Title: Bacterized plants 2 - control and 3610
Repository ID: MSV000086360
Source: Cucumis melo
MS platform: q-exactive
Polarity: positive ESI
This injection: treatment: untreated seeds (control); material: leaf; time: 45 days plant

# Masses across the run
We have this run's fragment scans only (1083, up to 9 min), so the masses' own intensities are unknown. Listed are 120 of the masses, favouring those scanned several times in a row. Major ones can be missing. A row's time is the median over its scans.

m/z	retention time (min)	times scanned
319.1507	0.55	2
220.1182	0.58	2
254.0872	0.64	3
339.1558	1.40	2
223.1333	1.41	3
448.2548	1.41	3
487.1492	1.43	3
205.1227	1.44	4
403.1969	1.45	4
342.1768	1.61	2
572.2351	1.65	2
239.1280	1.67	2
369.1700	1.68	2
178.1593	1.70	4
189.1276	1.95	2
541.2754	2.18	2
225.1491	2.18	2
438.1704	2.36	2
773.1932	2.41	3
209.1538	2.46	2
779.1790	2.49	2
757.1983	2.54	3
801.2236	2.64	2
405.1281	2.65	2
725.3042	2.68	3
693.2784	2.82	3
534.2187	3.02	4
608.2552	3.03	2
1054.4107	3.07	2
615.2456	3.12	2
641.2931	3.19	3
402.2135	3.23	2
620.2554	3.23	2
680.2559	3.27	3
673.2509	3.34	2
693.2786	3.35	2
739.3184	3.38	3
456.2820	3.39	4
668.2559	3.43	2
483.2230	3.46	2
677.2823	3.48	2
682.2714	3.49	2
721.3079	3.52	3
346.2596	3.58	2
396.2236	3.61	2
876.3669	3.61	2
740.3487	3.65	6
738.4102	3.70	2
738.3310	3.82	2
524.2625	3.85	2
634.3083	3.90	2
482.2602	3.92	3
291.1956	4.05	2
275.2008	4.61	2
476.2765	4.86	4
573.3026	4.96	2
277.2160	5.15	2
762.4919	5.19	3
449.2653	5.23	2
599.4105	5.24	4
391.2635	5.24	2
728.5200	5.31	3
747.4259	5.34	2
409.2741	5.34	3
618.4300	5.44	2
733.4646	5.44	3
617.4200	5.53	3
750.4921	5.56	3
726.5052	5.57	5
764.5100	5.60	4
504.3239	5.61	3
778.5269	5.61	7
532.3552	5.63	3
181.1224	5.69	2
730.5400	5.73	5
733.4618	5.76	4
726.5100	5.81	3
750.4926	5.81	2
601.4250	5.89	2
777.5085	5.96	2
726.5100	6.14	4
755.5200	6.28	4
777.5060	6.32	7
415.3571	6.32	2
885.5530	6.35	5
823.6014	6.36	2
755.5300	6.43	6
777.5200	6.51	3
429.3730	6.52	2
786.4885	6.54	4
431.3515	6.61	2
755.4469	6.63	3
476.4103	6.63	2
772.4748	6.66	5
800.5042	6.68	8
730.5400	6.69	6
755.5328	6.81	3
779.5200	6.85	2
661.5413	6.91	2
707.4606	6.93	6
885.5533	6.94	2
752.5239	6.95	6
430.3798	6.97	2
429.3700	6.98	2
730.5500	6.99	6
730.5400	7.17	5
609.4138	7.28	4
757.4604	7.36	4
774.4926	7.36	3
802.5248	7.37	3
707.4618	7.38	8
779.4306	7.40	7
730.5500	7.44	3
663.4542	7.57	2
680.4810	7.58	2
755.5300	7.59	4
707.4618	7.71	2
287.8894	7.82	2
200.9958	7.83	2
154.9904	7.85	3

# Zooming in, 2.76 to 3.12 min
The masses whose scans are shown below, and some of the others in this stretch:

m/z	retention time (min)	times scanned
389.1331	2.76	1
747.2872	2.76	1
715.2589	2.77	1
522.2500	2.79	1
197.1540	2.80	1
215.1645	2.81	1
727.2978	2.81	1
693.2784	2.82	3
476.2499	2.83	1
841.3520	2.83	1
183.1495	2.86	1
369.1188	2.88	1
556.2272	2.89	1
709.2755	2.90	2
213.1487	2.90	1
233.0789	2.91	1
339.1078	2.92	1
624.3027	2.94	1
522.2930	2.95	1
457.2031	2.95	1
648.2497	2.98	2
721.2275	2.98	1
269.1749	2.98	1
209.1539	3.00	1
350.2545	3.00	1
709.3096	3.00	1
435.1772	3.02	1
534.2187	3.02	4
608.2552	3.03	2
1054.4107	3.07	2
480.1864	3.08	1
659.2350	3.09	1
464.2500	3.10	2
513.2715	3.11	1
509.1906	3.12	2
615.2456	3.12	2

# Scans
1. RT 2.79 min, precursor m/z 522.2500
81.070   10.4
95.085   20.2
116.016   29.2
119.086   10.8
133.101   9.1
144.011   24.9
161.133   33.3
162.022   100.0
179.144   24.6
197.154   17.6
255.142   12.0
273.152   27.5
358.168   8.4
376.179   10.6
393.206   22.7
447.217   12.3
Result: C22H40N3O9S+; most likely C22H39N3O9S as [M+H]+. No structure assigned. Likely class: Carboxylic acids and derivatives.
Peak formulas, by exact mass: 447.217: C20H35N2O7S+ (C2H5NO2 lost) | 393.206: C17H33N2O6S+ (C5H7NO3 lost) | 376.179: C17H30NO6S+ (C5H10N2O3 lost) | 358.168: C17H28NO5S+ (C5H12N2O4 lost) | 273.152: C14H25O3S+ | 255.142: C14H23O2S+ | 197.154: C12H21O2+ | 179.144: C12H19O+ | 162.022: C5H8NO3S+ | 161.133: C12H17+ | 144.011: C5H6NO2S+ | 133.101: C10H13+ | 119.086: C9H11+ | 116.016: C4H6NOS+ | 95.085: C7H11+ | 81.070: C6H9+
Structure candidates for C22H39N3O9S [M+H]+, most likely first: NC(CCC(=O)NC(CSC(CCCCCCCCCO)CC(=O)O)C(=O)NCC(=O)O)C(=O)O (in silico): 0.17 | none of these: 0.83

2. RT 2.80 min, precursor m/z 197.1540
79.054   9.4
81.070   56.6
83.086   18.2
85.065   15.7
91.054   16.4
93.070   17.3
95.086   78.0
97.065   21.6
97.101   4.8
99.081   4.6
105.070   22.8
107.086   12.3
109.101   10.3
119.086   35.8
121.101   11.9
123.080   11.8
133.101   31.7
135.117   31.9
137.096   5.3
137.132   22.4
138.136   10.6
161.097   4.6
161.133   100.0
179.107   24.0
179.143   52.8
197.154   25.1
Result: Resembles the [M+H-H2O]+ spectrum of 3-hydroxylauric acid (CCCCCCCCCC(O)CC(=O)O, m/z 199.1693); the precursor differs by -H2. Ion formula C12H21O2+. Treat the relationship as a lead only.
Peak formulas, by exact mass: 197.154: C12H21O2+ (precursor) | 179.143: C12H19O+ (H2O lost) | 161.133: C12H17+ (2 H2O lost) | 137.132: C10H17+ (C2H4O2 lost) | 137.096: C9H13O+ (C3H8O lost) | 135.117: C10H15+ (C2H6O2 lost) | 133.101: C10H13+ | 123.080: C8H11O+ (C4H10O lost) | 121.101: C9H13+ (C3H8O2 lost) | 119.086: C9H11+ | 109.101: C8H13+ (C4H8O2 lost) | 107.086: C8H11+ (C4H10O2 lost) | 105.070: C8H9+ | 99.081: C6H11O+ (C6H10O lost) | 97.101: C7H13+ (C5H8O2 lost) | 97.065: C6H9O+ (C6H12O lost) | 95.086: C7H11+ (C5H10O2 lost) | 93.070: C7H9+ (C5H12O2 lost) | 91.054: C7H7+ | 85.065: C5H9O+ (C7H12O lost) | 83.086: C6H11+ (C6H10O2 lost) | 81.070: C6H9+ (C6H12O2 lost) | 79.054: C6H7+ (C6H14O2 lost)

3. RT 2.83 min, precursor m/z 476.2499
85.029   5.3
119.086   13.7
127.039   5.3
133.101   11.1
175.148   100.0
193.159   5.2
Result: C22H38NO10+; most likely C22H34O10 as [M+NH4]+. No structure assigned. Likely class: Prenol lipids.
Peak formulas, by exact mass: 193.159: C13H21O+ | 175.148: C13H19+ | 133.101: C10H13+ | 127.039: C6H7O3+ | 119.086: C9H11+ | 85.029: C4H5O2+

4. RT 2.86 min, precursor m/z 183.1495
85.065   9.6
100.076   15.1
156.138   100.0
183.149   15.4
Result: C10H19N2O+; most likely C10H18N2O as [M+H]+. No structure assigned.
Peak formulas, by exact mass: 183.149: C10H19N2O+ (precursor) | 156.138: C9H18NO+ (HCN lost) | 100.076: C5H10NO+ (C5H9N lost) | 85.065: C5H9O+ (C5H10N2 lost)

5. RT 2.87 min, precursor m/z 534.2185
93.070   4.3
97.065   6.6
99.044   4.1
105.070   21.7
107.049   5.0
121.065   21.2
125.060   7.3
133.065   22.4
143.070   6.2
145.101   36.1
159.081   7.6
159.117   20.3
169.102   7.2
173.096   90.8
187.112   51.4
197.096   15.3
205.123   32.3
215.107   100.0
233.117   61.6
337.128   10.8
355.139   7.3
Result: C23H36NO13+; most likely C23H32O13 as [M+NH4]+. No structure assigned.
Peak formulas, by exact mass: 355.139: C17H23O8+ (C6H13NO5 lost) | 337.128: C17H21O7+ (C6H15NO6 lost) | 233.117: C14H17O3+ | 215.107: C14H15O2+ | 205.123: C13H17O2+ | 197.096: C14H13O+ | 187.112: C13H15O+ | 173.096: C12H13O+ | 169.102: C13H13+ | 159.117: C12H15+ | 159.081: C11H11O+ | 145.101: C11H13+ | 143.070: C7H11O3+ | 133.065: C9H9O+ | 125.060: C7H9O2+ | 121.065: C8H9O+ | 107.049: C7H7O+ | 105.070: C8H9+ | 99.044: C5H7O2+ | 97.065: C6H9O+ | 93.070: C7H9+

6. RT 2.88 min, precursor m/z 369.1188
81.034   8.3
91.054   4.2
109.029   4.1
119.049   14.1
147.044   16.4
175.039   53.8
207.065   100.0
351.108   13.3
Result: Ion formula C17H21O9+; adduct and structure open.
Peak formulas, by exact mass: 351.108: C17H19O8+ (H2O lost) | 207.065: C11H11O4+ (C6H10O5 lost) | 175.039: C10H7O3+ (C7H14O6 lost) | 147.044: C9H7O2+ | 119.049: C8H7O+ | 109.029: C6H5O2+ | 91.054: C7H7+ | 81.034: C5H5O+

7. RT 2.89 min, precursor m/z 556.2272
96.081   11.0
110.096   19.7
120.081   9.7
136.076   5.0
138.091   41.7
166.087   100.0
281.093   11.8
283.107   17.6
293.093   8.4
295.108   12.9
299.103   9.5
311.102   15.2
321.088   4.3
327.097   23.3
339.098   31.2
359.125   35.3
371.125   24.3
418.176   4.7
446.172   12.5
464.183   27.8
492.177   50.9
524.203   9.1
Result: C28H34N3O9+; most likely C28H33N3O9 as [M+H]+. No structure assigned. Likely class: Tetrapyrroles and derivatives.
Peak formulas, by exact mass: 524.203: C27H30N3O8+ (CH4O lost) | 492.177: C26H26N3O7+ | 446.172: C25H24N3O5+ | 418.176: C24H24N3O4+ (C4H10O5 lost) | 371.125: C19H19N2O6+ (C9H15NO3 lost) | 359.125: C18H19N2O6+ (C10H15NO3 lost) | 339.098: C18H15N2O5+ | 327.097: C17H15N2O5+ | 321.088: C18H13N2O4+ | 311.102: C17H15N2O4+ | 299.103: C16H15N2O4+ | 295.108: C17H15N2O3+ | 293.093: C17H13N2O3+ | 283.107: C16H15N2O3+ | 281.093: C16H13N2O3+ | 166.087: C9H12NO2+ | 138.091: C8H12NO+ | 136.076: C8H10NO+ | 120.081: C8H10N+ | 110.096: C7H12N+ | 96.081: C6H10N+

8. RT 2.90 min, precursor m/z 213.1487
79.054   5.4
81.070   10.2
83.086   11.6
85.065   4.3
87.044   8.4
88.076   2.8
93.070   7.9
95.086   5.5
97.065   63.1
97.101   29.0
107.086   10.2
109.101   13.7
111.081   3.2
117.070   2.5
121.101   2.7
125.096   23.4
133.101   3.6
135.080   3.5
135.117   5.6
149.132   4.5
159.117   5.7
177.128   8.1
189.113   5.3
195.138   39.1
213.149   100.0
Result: Ion formula C12H21O3+; adduct and structure open.
Peak formulas, by exact mass: 213.149: C12H21O3+ (precursor) | 195.138: C12H19O2+ (H2O lost) | 177.128: C12H17O+ (2 H2O lost) | 159.117: C12H15+ (3 H2O lost) | 149.132: C11H17+ (CH2O2 + H2O lost) | 135.117: C10H15+ (C2H6O3 lost) | 135.080: C9H11O+ | 133.101: C10H13+ | 125.096: C8H13O+ (C4H8O2 lost) | 121.101: C9H13+ (C3H8O3 lost) | 117.070: C9H9+ | 111.081: C7H11O+ (C5H10O2 lost) | 109.101: C8H13+ (C4H8O3 lost) | 107.086: C8H11+ (C4H10O3 lost) | 97.101: C7H13+ (C5H8O3 lost) | 97.065: C6H9O+ (C6H12O2 lost) | 95.086: C7H11+ (C5H10O3 lost) | 93.070: C7H9+ (C5H12O3 lost) | 87.044: C4H7O2+ (C8H14O lost) | 85.065: C5H9O+ (C7H12O2 lost) | 83.086: C6H11+ (C6H10O3 lost) | 81.070: C6H9+ (C6H12O3 lost) | 79.054: C6H7+ (C6H14O3 lost)

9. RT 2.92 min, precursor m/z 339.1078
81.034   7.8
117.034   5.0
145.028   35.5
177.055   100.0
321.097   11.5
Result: Ion formula C16H19O8+; adduct and structure open.
Peak formulas, by exact mass: 321.097: C16H17O7+ (H2O lost) | 177.055: C10H9O3+ (C6H10O5 lost) | 145.028: C9H5O2+ (C7H14O6 lost) | 117.034: C8H5O+ | 81.034: C5H5O+

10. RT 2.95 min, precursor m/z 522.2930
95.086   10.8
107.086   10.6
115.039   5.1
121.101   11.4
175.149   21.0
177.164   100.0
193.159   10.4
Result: C24H44NO11+; most likely C24H40O11 as [M+NH4]+. No structure assigned.
Peak formulas, by exact mass: 193.159: C13H21O+ | 177.164: C13H21+ | 175.149: C13H19+ | 121.101: C9H13+ | 115.039: C5H7O3+ | 107.086: C8H11+ | 95.086: C7H11+

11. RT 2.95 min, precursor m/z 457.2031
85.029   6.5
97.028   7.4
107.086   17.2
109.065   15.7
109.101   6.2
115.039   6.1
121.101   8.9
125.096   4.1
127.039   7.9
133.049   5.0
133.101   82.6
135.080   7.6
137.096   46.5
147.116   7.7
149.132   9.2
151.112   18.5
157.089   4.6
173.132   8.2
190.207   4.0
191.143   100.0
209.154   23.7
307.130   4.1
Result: By mass alone: 173.132 C13H17+, 151.112 C10H15O+, 149.132 C11H17+, 147.116 C11H15+, 137.096 C9H13O+, 133.101 C10H13+, 127.039 C6H7O3+, 121.101 C9H13+, 115.039 C5H7O3+, 109.101 C8H13+, 109.065 C7H9O+, 107.086 C8H11+, 97.028 C5H5O2+, 85.029 C4H5O2+. Formula candidates: C17H33N2O12+ 0.44; C29H29O5+ 0.08. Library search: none.

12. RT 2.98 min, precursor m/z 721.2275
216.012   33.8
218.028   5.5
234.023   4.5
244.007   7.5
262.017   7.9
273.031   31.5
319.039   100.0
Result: Formula candidates: C27H42N2NaO19+ 0.10. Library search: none.

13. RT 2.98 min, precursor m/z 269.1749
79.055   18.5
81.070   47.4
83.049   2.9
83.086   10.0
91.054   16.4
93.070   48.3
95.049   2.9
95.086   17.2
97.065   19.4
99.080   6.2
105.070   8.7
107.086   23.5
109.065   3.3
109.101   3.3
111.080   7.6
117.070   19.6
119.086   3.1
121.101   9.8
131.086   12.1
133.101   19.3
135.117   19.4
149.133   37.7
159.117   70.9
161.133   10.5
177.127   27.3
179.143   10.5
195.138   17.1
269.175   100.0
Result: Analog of 1,4-dioxacyclohexadecane-5,16-dione (O=C1CCCCCCCCCCC(=O)OCCO1); mass difference +12.0000, +C. That gives C15H24O4 ([M+H]+). The formula is firmer than the structure.
Peak formulas, by exact mass: 269.175: C15H25O4+ (precursor) | 195.138: C12H19O2+ (C3H6O2 lost) | 179.143: C12H19O+ (C3H6O3 lost) | 177.127: C12H17O+ (C3H8O3 lost) | 161.133: C12H17+ (C3H8O4 lost) | 159.117: C12H15+ | 149.133: C11H17+ (C4H8O4 lost) | 135.117: C10H15+ (C5H10O4 lost) | 133.101: C10H13+ (C5H12O4 lost) | 131.086: C10H11+ | 121.101: C9H13+ (C6H12O4 lost) | 119.086: C9H11+ (C6H14O4 lost) | 117.070: C9H9+ | 111.080: C7H11O+ (C8H14O3 lost) | 109.101: C8H13+ (C7H12O4 lost) | 109.065: C7H9O+ (C8H16O3 lost) | 107.086: C8H11+ (C7H14O4 lost) | 105.070: C8H9+ (C7H16O4 lost) | 97.065: C6H9O+ (C9H16O3 lost) | 95.086: C7H11+ (C8H14O4 lost) | 93.070: C7H9+ (C8H16O4 lost) | 91.054: C7H7+ (C8H18O4 lost) | 83.086: C6H11+ (C9H14O4 lost) | 81.070: C6H9+ (C9H16O4 lost) | 79.055: C6H7+ (C9H18O4 lost)

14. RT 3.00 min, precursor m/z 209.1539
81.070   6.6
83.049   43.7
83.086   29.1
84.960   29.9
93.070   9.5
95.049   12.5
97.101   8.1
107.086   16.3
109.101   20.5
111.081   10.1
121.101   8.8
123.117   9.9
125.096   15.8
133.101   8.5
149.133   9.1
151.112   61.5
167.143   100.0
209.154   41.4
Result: Ion formula C13H21O2+; adduct and structure open.
Peak formulas, by exact mass: 209.154: C13H21O2+ (precursor) | 167.143: C11H19O+ (C2H2O lost) | 151.112: C10H15O+ (C3H6O lost) | 149.133: C11H17+ (C2H4O2 lost) | 133.101: C10H13+ (C3H8O2 lost) | 125.096: C8H13O+ (C5H8O lost) | 123.117: C9H15+ (C4H6O2 lost) | 121.101: C9H13+ (C4H8O2 lost) | 111.081: C7H11O+ (C6H10O lost) | 109.101: C8H13+ (C5H8O2 lost) | 107.086: C8H11+ (C5H10O2 lost) | 97.101: C7H13+ (C6H8O2 lost) | 95.049: C6H7O+ (C7H14O lost) | 93.070: C7H9+ (C6H12O2 lost) | 83.086: C6H11+ (C7H10O2 lost) | 83.049: C5H7O+ (C8H14O lost) | 81.070: C6H9+ (C7H12O2 lost)

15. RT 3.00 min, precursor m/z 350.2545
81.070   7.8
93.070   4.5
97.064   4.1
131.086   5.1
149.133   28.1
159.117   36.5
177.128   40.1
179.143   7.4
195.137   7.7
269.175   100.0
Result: Best formula C17H32O6 as [M+NH4]+; not identified further.
Peak formulas, by exact mass: 269.175: C15H25O4+ | 179.143: C12H19O+ | 177.128: C12H17O+ | 159.117: C12H15+ | 149.133: C11H17+ | 131.086: C10H11+ | 97.064: C6H9O+ | 93.070: C7H9+ | 81.070: C6H9+

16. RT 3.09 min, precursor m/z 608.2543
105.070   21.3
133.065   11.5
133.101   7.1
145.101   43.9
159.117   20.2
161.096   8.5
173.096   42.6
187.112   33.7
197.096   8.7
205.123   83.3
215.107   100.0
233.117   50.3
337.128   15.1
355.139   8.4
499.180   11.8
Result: Ion formula probably C26H42NO15+.
Peak formulas, by exact mass: 499.180: C23H31O12+ | 355.139: C17H23O8+ | 337.128: C17H21O7+ | 233.117: C14H17O3+ | 215.107: C14H15O2+ | 205.123: C13H17O2+ | 197.096: C14H13O+ | 187.112: C13H15O+ | 173.096: C12H13O+ | 161.096: C11H13O+ | 159.117: C12H15+ | 145.101: C11H13+ | 133.101: C10H13+ | 133.065: C9H9O+ | 105.070: C8H9+

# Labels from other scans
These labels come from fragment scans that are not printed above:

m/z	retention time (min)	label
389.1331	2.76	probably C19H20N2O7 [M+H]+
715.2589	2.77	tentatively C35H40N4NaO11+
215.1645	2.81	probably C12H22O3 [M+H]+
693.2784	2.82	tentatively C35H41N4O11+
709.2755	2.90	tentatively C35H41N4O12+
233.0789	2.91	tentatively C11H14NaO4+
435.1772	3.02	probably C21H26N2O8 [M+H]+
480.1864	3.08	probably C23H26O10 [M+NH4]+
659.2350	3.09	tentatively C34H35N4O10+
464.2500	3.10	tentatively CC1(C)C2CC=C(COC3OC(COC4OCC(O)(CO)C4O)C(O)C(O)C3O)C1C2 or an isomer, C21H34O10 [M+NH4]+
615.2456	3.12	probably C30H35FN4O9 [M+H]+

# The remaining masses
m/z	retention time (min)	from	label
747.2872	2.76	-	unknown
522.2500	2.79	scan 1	probably C22H39N3O9S [M+H]+
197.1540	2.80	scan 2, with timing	probably [M+H-H2O]+ of the molecule that gives 215.1645 (C12H22O3)
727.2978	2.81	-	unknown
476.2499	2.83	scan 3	probably C22H34O10 [M+NH4]+
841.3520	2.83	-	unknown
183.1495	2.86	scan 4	probably C10H18N2O [M+H]+
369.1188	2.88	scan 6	C17H21O9+
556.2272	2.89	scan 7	probably C28H33N3O9 [M+H]+
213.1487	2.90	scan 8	C12H21O3+
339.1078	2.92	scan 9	C16H19O8+
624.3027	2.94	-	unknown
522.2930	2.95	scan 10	probably C24H40O11 [M+NH4]+
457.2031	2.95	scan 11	unknown
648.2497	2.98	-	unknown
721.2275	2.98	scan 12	unknown
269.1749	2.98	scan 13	probably C15H24O4 [M+H]+
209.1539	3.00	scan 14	C13H21O2+
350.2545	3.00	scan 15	probably C17H32O6 [M+NH4]+
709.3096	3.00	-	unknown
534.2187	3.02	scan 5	probably C23H32O13 [M+NH4]+
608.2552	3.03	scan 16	tentatively C26H42NO15+
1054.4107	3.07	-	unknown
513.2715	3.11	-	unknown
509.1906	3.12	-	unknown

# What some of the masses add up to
- At 2.81 min, 2 masses probably come from one molecule, C12H22O3: 215.1645 [M+H]+ and 197.1540 [M+H-H2O]+.